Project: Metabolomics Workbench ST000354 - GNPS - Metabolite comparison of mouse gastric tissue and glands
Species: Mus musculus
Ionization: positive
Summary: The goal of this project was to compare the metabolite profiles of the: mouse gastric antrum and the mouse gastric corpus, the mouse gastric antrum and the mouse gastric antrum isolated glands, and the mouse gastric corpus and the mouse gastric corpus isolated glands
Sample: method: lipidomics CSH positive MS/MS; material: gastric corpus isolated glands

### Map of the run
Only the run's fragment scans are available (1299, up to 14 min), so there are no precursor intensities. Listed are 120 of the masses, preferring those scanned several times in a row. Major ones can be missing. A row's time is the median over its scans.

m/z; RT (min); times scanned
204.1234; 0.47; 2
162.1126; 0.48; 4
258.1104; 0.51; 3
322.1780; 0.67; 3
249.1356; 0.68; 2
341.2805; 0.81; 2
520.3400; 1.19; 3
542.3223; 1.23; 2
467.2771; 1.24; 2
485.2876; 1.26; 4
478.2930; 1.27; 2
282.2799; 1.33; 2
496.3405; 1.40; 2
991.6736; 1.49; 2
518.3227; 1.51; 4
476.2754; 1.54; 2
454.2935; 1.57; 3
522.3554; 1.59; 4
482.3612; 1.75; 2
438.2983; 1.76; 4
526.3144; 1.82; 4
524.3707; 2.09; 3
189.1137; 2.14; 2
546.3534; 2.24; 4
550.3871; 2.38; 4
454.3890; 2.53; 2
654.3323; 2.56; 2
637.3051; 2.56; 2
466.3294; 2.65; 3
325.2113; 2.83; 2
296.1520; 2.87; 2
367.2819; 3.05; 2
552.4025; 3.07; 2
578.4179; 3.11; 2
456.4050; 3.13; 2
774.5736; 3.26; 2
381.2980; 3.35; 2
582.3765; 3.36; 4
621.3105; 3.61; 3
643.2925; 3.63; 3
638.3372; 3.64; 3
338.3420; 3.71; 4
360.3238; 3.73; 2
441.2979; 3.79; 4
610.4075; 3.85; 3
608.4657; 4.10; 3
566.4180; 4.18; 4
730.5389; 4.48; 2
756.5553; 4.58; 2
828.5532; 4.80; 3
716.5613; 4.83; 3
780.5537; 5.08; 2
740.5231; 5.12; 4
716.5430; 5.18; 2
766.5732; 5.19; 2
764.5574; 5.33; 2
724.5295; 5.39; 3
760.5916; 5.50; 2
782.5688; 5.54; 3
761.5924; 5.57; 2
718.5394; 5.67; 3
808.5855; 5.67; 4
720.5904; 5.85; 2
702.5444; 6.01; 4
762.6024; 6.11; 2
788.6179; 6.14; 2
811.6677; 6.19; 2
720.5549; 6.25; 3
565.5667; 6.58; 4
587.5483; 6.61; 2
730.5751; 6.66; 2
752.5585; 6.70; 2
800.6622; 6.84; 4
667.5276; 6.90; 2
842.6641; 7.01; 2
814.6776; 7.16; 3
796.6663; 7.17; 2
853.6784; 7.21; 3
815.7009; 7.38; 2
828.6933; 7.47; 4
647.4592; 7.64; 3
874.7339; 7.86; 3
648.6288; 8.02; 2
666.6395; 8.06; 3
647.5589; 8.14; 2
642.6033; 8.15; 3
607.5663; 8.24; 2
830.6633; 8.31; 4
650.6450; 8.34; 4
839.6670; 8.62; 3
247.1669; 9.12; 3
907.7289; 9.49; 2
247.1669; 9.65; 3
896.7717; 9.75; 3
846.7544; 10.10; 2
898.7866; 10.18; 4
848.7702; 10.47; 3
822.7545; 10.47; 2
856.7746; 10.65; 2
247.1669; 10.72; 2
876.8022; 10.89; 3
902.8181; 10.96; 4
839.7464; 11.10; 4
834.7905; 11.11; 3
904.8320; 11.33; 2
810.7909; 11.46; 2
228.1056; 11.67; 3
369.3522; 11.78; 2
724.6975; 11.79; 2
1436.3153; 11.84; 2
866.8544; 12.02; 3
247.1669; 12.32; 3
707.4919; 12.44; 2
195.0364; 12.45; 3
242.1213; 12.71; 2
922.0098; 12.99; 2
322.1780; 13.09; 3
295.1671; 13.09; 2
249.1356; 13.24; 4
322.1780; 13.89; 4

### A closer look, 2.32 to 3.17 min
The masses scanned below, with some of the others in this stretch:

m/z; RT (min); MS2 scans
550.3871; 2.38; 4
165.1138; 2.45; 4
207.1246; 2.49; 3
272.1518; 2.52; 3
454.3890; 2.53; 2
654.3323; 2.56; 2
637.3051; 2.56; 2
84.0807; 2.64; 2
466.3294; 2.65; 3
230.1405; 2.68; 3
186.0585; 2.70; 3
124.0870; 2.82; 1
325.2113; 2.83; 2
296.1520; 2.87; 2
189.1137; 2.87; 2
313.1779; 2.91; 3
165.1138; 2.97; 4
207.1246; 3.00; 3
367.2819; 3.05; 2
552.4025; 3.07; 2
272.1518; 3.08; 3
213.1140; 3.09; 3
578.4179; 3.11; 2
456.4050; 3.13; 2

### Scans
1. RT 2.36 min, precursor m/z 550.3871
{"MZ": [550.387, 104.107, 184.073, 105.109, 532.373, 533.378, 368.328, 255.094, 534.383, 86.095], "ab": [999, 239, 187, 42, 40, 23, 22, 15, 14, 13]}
Level 3: LPC 20:1 | C28H56NO7P | [M+H]+. The chain is known only by its carbons and double bonds.
Peaks: m/z 86.095 C5H12N+; m/z 104.107 C5H14NO+; m/z 184.073 C5H15NO4P+; m/z 550.387 precursor

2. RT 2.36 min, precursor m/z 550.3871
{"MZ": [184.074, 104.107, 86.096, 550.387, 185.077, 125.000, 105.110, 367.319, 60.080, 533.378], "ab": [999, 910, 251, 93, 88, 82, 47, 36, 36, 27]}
LPC 20:1, C28H56NO7P, [M+H]+; lysophosphatidylcholine by its class-specific fragments. The chain is known only by its carbons and double bonds.
Peaks: m/z 86.096 C5H12N+; m/z 104.107 C5H14NO+; m/z 125.000 C2H6O4P+; m/z 184.074 C5H15NO4P+; m/z 550.387 precursor

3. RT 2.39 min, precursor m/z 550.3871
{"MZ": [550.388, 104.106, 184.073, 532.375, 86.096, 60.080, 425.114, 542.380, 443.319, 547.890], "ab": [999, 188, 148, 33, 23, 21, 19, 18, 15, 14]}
Lipid: LPC 20:1 (C28H56NO7P, [M+H]+).
Peaks: m/z 60.080 C3H10N+; m/z 86.096 C5H12N+; m/z 104.106 C5H14NO+; m/z 184.073 C5H15NO4P+; m/z 532.375 C28H55NO6P+ (H2O lost); m/z 550.388 precursor

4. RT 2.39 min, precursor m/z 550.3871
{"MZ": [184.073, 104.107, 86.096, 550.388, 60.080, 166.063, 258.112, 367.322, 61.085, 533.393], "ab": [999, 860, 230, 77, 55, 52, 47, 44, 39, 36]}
lysophosphatidylcholine; LPC 20:1; C28H56NO7P; [M+H]+. The chain is known only by its carbons and double bonds.
Peaks: m/z 60.080 C3H10N+; m/z 86.096 C5H12N+; m/z 104.107 C5H14NO+; m/z 166.063 C5H13NO3P+; m/z 184.073 C5H15NO4P+; m/z 367.322 C23H43O3+ (C5H14NO4P lost); m/z 550.388 precursor

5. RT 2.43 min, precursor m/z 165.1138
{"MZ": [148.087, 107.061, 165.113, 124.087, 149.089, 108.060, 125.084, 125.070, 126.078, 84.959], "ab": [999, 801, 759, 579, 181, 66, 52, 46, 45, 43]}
Composition C8H13N4+; not identified further.
Peaks: m/z 107.061 C6H7N2+ (C2H6N2 lost); m/z 124.087 C6H10N3+ (C2H3N lost); m/z 148.087 C8H10N3+ (NH3 lost); m/z 165.113 precursor

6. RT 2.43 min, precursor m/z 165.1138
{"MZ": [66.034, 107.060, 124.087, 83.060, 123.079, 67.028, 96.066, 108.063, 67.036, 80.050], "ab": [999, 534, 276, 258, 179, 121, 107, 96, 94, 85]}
Composition C8H13N4+; not identified further.
Peaks: m/z 66.034 C4H4N+ (C4H9N3 lost); m/z 67.028 C3H3N2+ (C5H10N2 lost); m/z 80.050 C5H6N+ (C3H7N3 lost); m/z 83.060 C4H7N2+ (C4H6N2 lost); m/z 107.060 C6H7N2+ (C2H6N2 lost); m/z 123.079 C6H9N3+•; m/z 124.087 C6H10N3+ (C2H3N lost)

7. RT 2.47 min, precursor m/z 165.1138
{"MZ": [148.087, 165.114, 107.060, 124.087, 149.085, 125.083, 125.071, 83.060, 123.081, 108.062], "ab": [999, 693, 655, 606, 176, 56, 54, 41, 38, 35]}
Composition C8H13N4+; not identified further.
Peaks: m/z 83.060 C4H7N2+ (C4H6N2 lost); m/z 107.060 C6H7N2+ (C2H6N2 lost); m/z 124.087 C6H10N3+ (C2H3N lost); m/z 125.083 C5H9N4+ (C3H4 lost); m/z 148.087 C8H10N3+ (NH3 lost); m/z 165.114 precursor

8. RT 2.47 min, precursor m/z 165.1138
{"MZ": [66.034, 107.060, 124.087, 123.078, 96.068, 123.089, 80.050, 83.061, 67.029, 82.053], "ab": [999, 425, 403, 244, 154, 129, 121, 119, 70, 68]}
Composition C8H13N4+; not identified further.
Peaks: m/z 66.034 C4H4N+ (C4H9N3 lost); m/z 67.029 C3H3N2+ (C5H10N2 lost); m/z 80.050 C5H6N+ (C3H7N3 lost); m/z 83.061 C4H7N2+ (C4H6N2 lost); m/z 107.060 C6H7N2+ (C2H6N2 lost); m/z 123.078 C6H9N3+•; m/z 124.087 C6H10N3+ (C2H3N lost)

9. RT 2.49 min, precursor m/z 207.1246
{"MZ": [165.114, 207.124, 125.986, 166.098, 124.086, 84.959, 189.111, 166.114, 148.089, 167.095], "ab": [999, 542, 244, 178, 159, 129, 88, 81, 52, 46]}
C10H15N4O+; most likely C10H14N4O as [M+H]+. No structure assigned.
Peaks: m/z 124.086 C6H10N3+ (C4H5NO lost); m/z 165.114 C8H13N4+ (C2H2O lost); m/z 166.098 C8H12N3O+ (C2H3N lost); m/z 207.124 precursor

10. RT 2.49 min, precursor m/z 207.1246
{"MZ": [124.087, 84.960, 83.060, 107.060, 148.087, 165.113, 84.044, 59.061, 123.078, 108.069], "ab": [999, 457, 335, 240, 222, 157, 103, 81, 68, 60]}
Composition C10H15N4O+; not identified further.
Peaks: m/z 59.061 C2H7N2+ (C8H8N2O lost); m/z 83.060 C4H7N2+ (C6H8N2O lost); m/z 84.044 C4H6NO+ (C6H9N3 lost); m/z 107.060 C6H7N2+ (C4H8N2O lost); m/z 124.087 C6H10N3+ (C4H5NO lost); m/z 148.087 C8H10N3+ (C2H5NO lost); m/z 165.113 C8H13N4+ (C2H2O lost)

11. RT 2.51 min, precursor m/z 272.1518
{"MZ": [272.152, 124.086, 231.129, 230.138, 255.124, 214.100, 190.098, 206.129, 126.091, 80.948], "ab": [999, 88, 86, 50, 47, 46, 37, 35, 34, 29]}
Mass differences fit NH3 to 255.124. Fragments with one fitting formula: 124.086 C6H10N3+.

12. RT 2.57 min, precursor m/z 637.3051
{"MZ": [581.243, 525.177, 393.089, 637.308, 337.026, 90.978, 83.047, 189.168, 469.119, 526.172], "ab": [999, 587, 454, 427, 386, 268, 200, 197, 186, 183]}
Mass differences fit C4H8 to 581.243.

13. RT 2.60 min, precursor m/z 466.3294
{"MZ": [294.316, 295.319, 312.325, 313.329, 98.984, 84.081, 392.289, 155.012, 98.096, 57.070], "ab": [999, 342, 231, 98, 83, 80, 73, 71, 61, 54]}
C23H49NO6P+; most likely C23H48NO6P as [M+H]+. No structure assigned. Class: Glycerophospholipids.
Structure candidates for C23H48NO6P [M+H]+, most likely first: CCCCCCCCC=CCCCCCCCCNCCOP(=O)(O)OCC(O)CO (in silico) (0.09); not listed (0.91)
Peaks: m/z 57.070 C4H9+; m/z 84.081 C5H10N+; m/z 98.096 C6H12N+; m/z 98.984 H4O4P+; m/z 294.316 C20H40N+ (C3H9O6P lost); m/z 312.325 C20H42NO+ (C3H7O5P lost)

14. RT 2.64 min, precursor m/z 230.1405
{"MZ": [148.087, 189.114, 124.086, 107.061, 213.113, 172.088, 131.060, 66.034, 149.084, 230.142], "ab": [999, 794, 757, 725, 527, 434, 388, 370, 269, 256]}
Composition C12H16N5+; not identified further. Class: Diazines.
Peaks: m/z 66.034 C4H4N+ (C8H12N4 lost); m/z 107.061 C6H7N2+ (C6H9N3 lost); m/z 124.086 C6H10N3+ (C6H6N2 lost); m/z 131.060 C8H7N2+ (C4H9N3 lost); m/z 148.087 C8H10N3+ (C4H6N2 lost); m/z 189.114 C10H13N4+ (C2H3N lost); m/z 213.113 C12H13N4+ (NH3 lost); m/z 230.142 precursor

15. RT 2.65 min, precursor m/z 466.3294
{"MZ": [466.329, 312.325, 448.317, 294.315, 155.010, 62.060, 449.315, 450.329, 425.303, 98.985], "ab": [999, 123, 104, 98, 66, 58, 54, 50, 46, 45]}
Composition C23H49NO6P+; not identified further. Class: Glycerophospholipids.
Peaks: m/z 62.060 C2H8NO+; m/z 155.010 C3H8O5P+; m/z 294.315 C20H40N+ (C3H9O6P lost); m/z 312.325 C20H42NO+ (C3H7O5P lost); m/z 425.303 C21H46O6P+ (C2H3N lost); m/z 448.317 C23H47NO5P+ (H2O lost); m/z 466.329 precursor

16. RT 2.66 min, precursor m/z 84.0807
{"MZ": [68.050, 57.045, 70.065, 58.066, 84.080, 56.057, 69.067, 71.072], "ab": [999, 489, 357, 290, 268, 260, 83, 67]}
Composition C5H10N+; not identified further.
Peaks: m/z 58.066 C3H8N+ (C2H2 lost); m/z 68.050 C4H6N+ (CH4 lost); m/z 70.065 C4H8N+ (CH2 lost); m/z 84.080 precursor

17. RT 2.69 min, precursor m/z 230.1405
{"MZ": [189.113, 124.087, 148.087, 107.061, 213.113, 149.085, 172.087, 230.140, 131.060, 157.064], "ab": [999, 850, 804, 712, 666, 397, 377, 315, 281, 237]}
Tentative composition C12H16N5+.
Peaks: m/z 107.061 C6H7N2+ (C6H9N3 lost); m/z 124.087 C6H10N3+ (C6H6N2 lost); m/z 131.060 C8H7N2+ (C4H9N3 lost); m/z 148.087 C8H10N3+ (C4H6N2 lost); m/z 157.064 C9H7N3+•; m/z 172.087 C10H10N3+ (C2H6N2 lost); m/z 189.113 C10H13N4+ (C2H3N lost); m/z 213.113 C12H13N4+ (NH3 lost); m/z 230.140 precursor

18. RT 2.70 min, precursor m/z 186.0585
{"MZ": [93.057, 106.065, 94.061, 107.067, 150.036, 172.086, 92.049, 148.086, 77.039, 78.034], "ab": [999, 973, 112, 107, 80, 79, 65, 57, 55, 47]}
C8H12NO2S+; most likely C8H11NO2S as [M+H]+. No structure assigned. Class: Pyridines and derivatives.
Peaks: m/z 77.039 C6H5+ (C2H7NO2S lost); m/z 78.034 C5H4N+ (C3H8O2S lost); m/z 92.049 C6H6N+ (C2H6O2S lost); m/z 93.057 C6H7N+•; m/z 106.065 C7H8N+ (CH4O2S lost)

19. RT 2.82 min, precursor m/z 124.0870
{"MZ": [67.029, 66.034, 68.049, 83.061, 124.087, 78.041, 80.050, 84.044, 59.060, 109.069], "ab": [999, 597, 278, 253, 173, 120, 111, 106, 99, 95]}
C6H10N3+; most likely C6H9N3 as [M+H]+. No structure assigned.
Structure candidates for C6H9N3 [M+H]+, most likely first: 2-amino-4,6-dimethylpyrimidine, Cc1cc(C)nc(N)n1 (0.27); CC1=NC(C)=NC(=N)C1 (in silico) (0.03); not listed (0.70)
Peaks: m/z 59.060 C2H7N2+ (C4H3N lost); m/z 66.034 C4H4N+ (C2H6N2 lost); m/z 67.029 C3H3N2+ (C3H7N lost); m/z 68.049 C4H6N+ (C2H4N2 lost); m/z 80.050 C5H6N+ (CH4N2 lost); m/z 83.061 C4H7N2+ (C2H3N lost); m/z 124.087 precursor

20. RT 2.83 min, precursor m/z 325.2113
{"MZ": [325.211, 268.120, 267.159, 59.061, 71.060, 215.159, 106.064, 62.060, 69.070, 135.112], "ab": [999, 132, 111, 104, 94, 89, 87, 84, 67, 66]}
Fragments with one fitting formula: 69.070 C5H9+, 62.060 C2H8NO+.

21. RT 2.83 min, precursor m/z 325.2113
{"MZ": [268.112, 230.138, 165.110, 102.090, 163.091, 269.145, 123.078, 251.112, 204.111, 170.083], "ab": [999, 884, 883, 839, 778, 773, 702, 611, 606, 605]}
No confident match or formula.

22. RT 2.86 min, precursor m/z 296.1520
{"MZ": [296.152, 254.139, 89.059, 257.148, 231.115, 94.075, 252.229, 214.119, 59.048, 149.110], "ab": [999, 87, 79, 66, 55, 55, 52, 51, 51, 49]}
Fragments with one fitting formula: 89.059 C4H9O2+. Commonly read as 89.059 (polyethylene glycol unit), though other structures fit.

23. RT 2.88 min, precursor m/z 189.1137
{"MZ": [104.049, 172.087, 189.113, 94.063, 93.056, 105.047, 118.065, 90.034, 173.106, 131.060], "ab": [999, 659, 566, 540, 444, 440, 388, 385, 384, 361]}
Tentative composition C10H13N4+.
Peaks: m/z 90.034 C6H4N+ (C4H9N3 lost); m/z 93.056 C6H7N+•; m/z 104.049 C7H6N+ (C3H7N3 lost); m/z 118.065 C8H8N+ (C2H5N3 lost); m/z 131.060 C8H7N2+ (C2H6N2 lost); m/z 172.087 C10H10N3+ (NH3 lost); m/z 189.113 precursor

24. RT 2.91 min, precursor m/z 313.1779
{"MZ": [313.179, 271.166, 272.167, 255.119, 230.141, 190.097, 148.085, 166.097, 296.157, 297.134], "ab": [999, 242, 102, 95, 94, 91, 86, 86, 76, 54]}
Mass differences fit C2H2O to 271.166. Fragments with one fitting formula: 166.097 C8H12N3O+.

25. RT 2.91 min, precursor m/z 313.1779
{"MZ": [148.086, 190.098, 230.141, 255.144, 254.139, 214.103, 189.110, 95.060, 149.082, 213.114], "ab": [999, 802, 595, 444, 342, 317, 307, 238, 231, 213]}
Tentative composition C16H21N6O+. This ion alone may not settle the call.
Peaks: m/z 95.060 C5H7N2+; m/z 148.086 C8H10N3+ (C8H11N3O lost); m/z 149.082 C7H9N4+ (C9H12N2O lost); m/z 254.139 C14H16N5+ (C2H5NO lost)

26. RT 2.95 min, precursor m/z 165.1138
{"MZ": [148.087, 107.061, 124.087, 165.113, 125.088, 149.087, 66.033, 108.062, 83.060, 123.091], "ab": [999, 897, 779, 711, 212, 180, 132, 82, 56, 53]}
Composition C8H13N4+; not identified further.
Peaks: m/z 66.033 C4H4N+ (C4H9N3 lost); m/z 83.060 C4H7N2+ (C4H6N2 lost); m/z 107.061 C6H7N2+ (C2H6N2 lost); m/z 123.091 C7H11N2+ (CH2N2 lost); m/z 124.087 C6H10N3+ (C2H3N lost); m/z 148.087 C8H10N3+ (NH3 lost); m/z 165.113 precursor

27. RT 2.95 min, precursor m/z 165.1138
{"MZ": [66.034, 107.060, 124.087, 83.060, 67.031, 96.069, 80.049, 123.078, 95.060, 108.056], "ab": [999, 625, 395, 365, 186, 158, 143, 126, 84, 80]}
Composition C8H13N4+; not identified further.
Peaks: m/z 66.034 C4H4N+ (C4H9N3 lost); m/z 80.049 C5H6N+ (C3H7N3 lost); m/z 83.060 C4H7N2+ (C4H6N2 lost); m/z 95.060 C5H7N2+ (C3H6N2 lost); m/z 107.060 C6H7N2+ (C2H6N2 lost); m/z 108.056 C5H6N3+ (C3H7N lost); m/z 123.078 C6H9N3+•; m/z 124.087 C6H10N3+ (C2H3N lost)

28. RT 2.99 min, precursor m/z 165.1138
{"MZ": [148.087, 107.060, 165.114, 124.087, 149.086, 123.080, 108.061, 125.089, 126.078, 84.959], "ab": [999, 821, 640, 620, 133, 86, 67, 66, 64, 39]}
Composition C8H13N4+; not identified further.
Peaks: m/z 107.060 C6H7N2+ (C2H6N2 lost); m/z 124.087 C6H10N3+ (C2H3N lost); m/z 148.087 C8H10N3+ (NH3 lost); m/z 165.114 precursor

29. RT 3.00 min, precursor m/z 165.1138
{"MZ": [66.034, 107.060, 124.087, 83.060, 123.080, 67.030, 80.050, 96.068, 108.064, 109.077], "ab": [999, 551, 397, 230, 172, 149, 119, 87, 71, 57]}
Composition C8H13N4+; not identified further.
Peaks: m/z 66.034 C4H4N+ (C4H9N3 lost); m/z 67.030 C3H3N2+ (C5H10N2 lost); m/z 80.050 C5H6N+ (C3H7N3 lost); m/z 83.060 C4H7N2+ (C4H6N2 lost); m/z 107.060 C6H7N2+ (C2H6N2 lost); m/z 109.077 C6H9N2+ (C2H4N2 lost); m/z 123.080 C6H9N3+•; m/z 124.087 C6H10N3+ (C2H3N lost)

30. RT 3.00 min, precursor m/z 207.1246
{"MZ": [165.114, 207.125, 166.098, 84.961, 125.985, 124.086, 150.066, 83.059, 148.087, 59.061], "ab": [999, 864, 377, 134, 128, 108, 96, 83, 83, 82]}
Composition C10H15N4O+; not identified further.
Peaks: m/z 59.061 C2H7N2+ (C8H8N2O lost); m/z 124.086 C6H10N3+ (C4H5NO lost); m/z 148.087 C8H10N3+ (C2H5NO lost); m/z 150.066 C7H8N3O+ (C3H7N lost); m/z 165.114 C8H13N4+ (C2H2O lost); m/z 207.125 precursor

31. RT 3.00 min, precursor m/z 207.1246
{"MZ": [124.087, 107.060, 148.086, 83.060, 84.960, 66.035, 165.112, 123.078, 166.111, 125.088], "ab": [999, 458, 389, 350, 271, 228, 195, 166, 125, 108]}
Composition C10H15N4O+; not identified further.
Peaks: m/z 83.060 C4H7N2+ (C6H8N2O lost); m/z 107.060 C6H7N2+ (C4H8N2O lost); m/z 123.078 C6H9N3+•; m/z 124.087 C6H10N3+ (C4H5NO lost); m/z 148.086 C8H10N3+ (C2H5NO lost)

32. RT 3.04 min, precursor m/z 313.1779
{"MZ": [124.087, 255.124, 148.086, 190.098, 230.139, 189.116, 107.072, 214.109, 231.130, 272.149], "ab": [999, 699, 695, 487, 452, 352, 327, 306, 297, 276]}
Tentative composition C16H21N6O+. This ion alone may not settle the call.
Peaks: m/z 107.072 C7H9N+•; m/z 124.087 C6H10N3+ (C10H11N3O lost); m/z 148.086 C8H10N3+ (C8H11N3O lost); m/z 190.098 C10H12N3O+ (C6H9N3 lost); m/z 214.109 C11H12N5+ (C5H9NO lost); m/z 230.139 C12H16N5+ (C4H5NO lost); m/z 255.124 C14H15N4O+ (C2H6N2 lost); m/z 272.149 C14H18N5O+ (C2H3N lost)

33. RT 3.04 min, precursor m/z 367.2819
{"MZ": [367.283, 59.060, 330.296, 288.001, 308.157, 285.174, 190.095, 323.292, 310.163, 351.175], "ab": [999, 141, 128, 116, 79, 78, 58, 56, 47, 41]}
Mass differences fit CO2 to 323.292. Fragments with one fitting formula: 59.060 C2H7N2+.

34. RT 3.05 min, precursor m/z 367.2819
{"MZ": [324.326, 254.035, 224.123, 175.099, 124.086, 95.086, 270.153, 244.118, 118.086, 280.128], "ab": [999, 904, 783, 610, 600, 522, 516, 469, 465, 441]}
Fragments with one fitting formula: 124.086 C6H10N3+, 118.086 C5H12NO2+, 95.086 C7H11+.

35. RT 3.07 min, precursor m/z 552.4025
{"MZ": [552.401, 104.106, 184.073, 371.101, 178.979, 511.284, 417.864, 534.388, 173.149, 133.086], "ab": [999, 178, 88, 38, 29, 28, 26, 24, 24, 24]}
Fragments are those of a lysophosphatidylcholine. Mass fits LPC 20:0, C28H58NO7P, as [M+H]+.
Peaks: m/z 104.106 C5H14NO+; m/z 184.073 C5H15NO4P+; m/z 552.401 precursor

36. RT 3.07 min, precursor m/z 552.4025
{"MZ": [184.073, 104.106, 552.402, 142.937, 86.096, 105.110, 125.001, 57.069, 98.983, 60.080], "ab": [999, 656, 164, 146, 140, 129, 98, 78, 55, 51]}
Level 3: LPC 20:0 | C28H58NO7P | [M+H]+. The spectrum gives chain length, not branching or attachment site.
Peaks: m/z 60.080 C3H10N+; m/z 86.096 C5H12N+; m/z 98.983 H4O4P+; m/z 104.106 C5H14NO+; m/z 125.001 C2H6O4P+; m/z 184.073 C5H15NO4P+; m/z 552.402 precursor

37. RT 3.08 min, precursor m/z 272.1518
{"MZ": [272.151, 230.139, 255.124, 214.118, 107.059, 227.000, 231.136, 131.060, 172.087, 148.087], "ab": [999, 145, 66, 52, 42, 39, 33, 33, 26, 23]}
Fragments with one fitting formula: 172.087 C10H10N3+, 131.060 C8H7N2+.

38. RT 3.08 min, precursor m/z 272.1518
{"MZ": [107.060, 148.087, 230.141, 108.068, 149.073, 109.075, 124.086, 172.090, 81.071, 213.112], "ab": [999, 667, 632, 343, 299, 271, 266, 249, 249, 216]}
Mass differences fit C2H2O to 230.141. Fragments with one fitting formula: 148.087 C8H10N3+, 124.086 C6H10N3+, 107.060 C6H7N2+.

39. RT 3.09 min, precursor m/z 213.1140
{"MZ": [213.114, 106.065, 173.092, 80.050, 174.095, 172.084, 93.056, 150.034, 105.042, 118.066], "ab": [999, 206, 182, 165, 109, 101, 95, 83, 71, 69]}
Tentative composition C12H13N4+.

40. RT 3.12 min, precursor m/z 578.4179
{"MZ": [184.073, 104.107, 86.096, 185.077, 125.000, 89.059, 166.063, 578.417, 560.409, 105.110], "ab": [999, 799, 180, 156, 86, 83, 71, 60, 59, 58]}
Lipid: LPC 22:1 (C30H60NO7P, [M+H]+). Double-bond position and branching are not determined.
Peaks: m/z 86.096 C5H12N+; m/z 104.107 C5H14NO+; m/z 125.000 C2H6O4P+; m/z 166.063 C5H13NO3P+; m/z 184.073 C5H15NO4P+; m/z 560.409 C30H59NO6P+ (H2O lost); m/z 578.417 precursor

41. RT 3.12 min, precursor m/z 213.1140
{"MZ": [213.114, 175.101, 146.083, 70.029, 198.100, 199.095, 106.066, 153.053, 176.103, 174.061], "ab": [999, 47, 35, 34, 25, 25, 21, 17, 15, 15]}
Tentative composition C12H13N4+. This ion alone may not settle the call.

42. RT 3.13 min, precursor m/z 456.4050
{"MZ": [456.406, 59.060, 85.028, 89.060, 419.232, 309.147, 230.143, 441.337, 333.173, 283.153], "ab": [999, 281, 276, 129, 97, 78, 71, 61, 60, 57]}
Composition C27H54NO4+; not identified further. A better scan would help confirm this.

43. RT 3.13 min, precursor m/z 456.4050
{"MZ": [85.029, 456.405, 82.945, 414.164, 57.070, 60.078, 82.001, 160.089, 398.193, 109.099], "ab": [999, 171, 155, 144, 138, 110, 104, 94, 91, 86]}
Composition C27H54NO4+; not identified further. Class: Fatty Acyls.
Peaks: m/z 57.070 C4H9+; m/z 85.029 C4H5O2+; m/z 456.405 precursor

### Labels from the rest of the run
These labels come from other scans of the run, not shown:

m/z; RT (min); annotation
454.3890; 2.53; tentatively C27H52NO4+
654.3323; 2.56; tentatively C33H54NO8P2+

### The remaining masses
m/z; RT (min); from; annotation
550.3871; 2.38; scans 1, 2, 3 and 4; LPC 20:1, C28H56NO7P [M+H]+
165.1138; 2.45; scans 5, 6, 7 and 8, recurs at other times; C8H13N4+ (perhaps background, or a peak's tail)
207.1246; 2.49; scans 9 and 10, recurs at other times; probably C10H14N4O [M+H]+ (perhaps background, or a peak's tail)
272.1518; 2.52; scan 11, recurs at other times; no label (perhaps background, or a peak's tail)
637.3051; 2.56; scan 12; no label
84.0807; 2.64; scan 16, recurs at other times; C5H10N+ (perhaps background, or a peak's tail)
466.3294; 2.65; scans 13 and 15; probably C23H48NO6P [M+H]+
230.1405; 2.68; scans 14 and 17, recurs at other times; C12H16N5+ (perhaps background, or a peak's tail)
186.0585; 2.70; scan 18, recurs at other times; probably C8H11NO2S [M+H]+ (perhaps background, or a peak's tail)
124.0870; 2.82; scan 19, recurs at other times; probably C6H9N3 [M+H]+ (perhaps background, or a peak's tail)
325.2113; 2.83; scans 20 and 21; no label
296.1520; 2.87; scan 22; no label
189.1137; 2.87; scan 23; tentatively C10H13N4+
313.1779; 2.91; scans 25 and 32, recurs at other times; tentatively C16H21N6O+ (perhaps background, or a peak's tail)
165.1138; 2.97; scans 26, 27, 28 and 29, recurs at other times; C8H13N4+ (perhaps background, or a peak's tail)
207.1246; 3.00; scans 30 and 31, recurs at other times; C10H15N4O+ (perhaps background, or a peak's tail)
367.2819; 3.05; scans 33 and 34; no label
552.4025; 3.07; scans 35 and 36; LPC 20:0, C28H58NO7P [M+H]+
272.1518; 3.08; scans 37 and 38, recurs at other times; no label (perhaps background, or a peak's tail)
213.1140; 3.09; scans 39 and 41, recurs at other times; tentatively C12H13N4+ (perhaps background, or a peak's tail)
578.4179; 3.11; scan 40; LPC 22:1, C30H60NO7P [M+H]+
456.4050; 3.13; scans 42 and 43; probably C27H54NO4+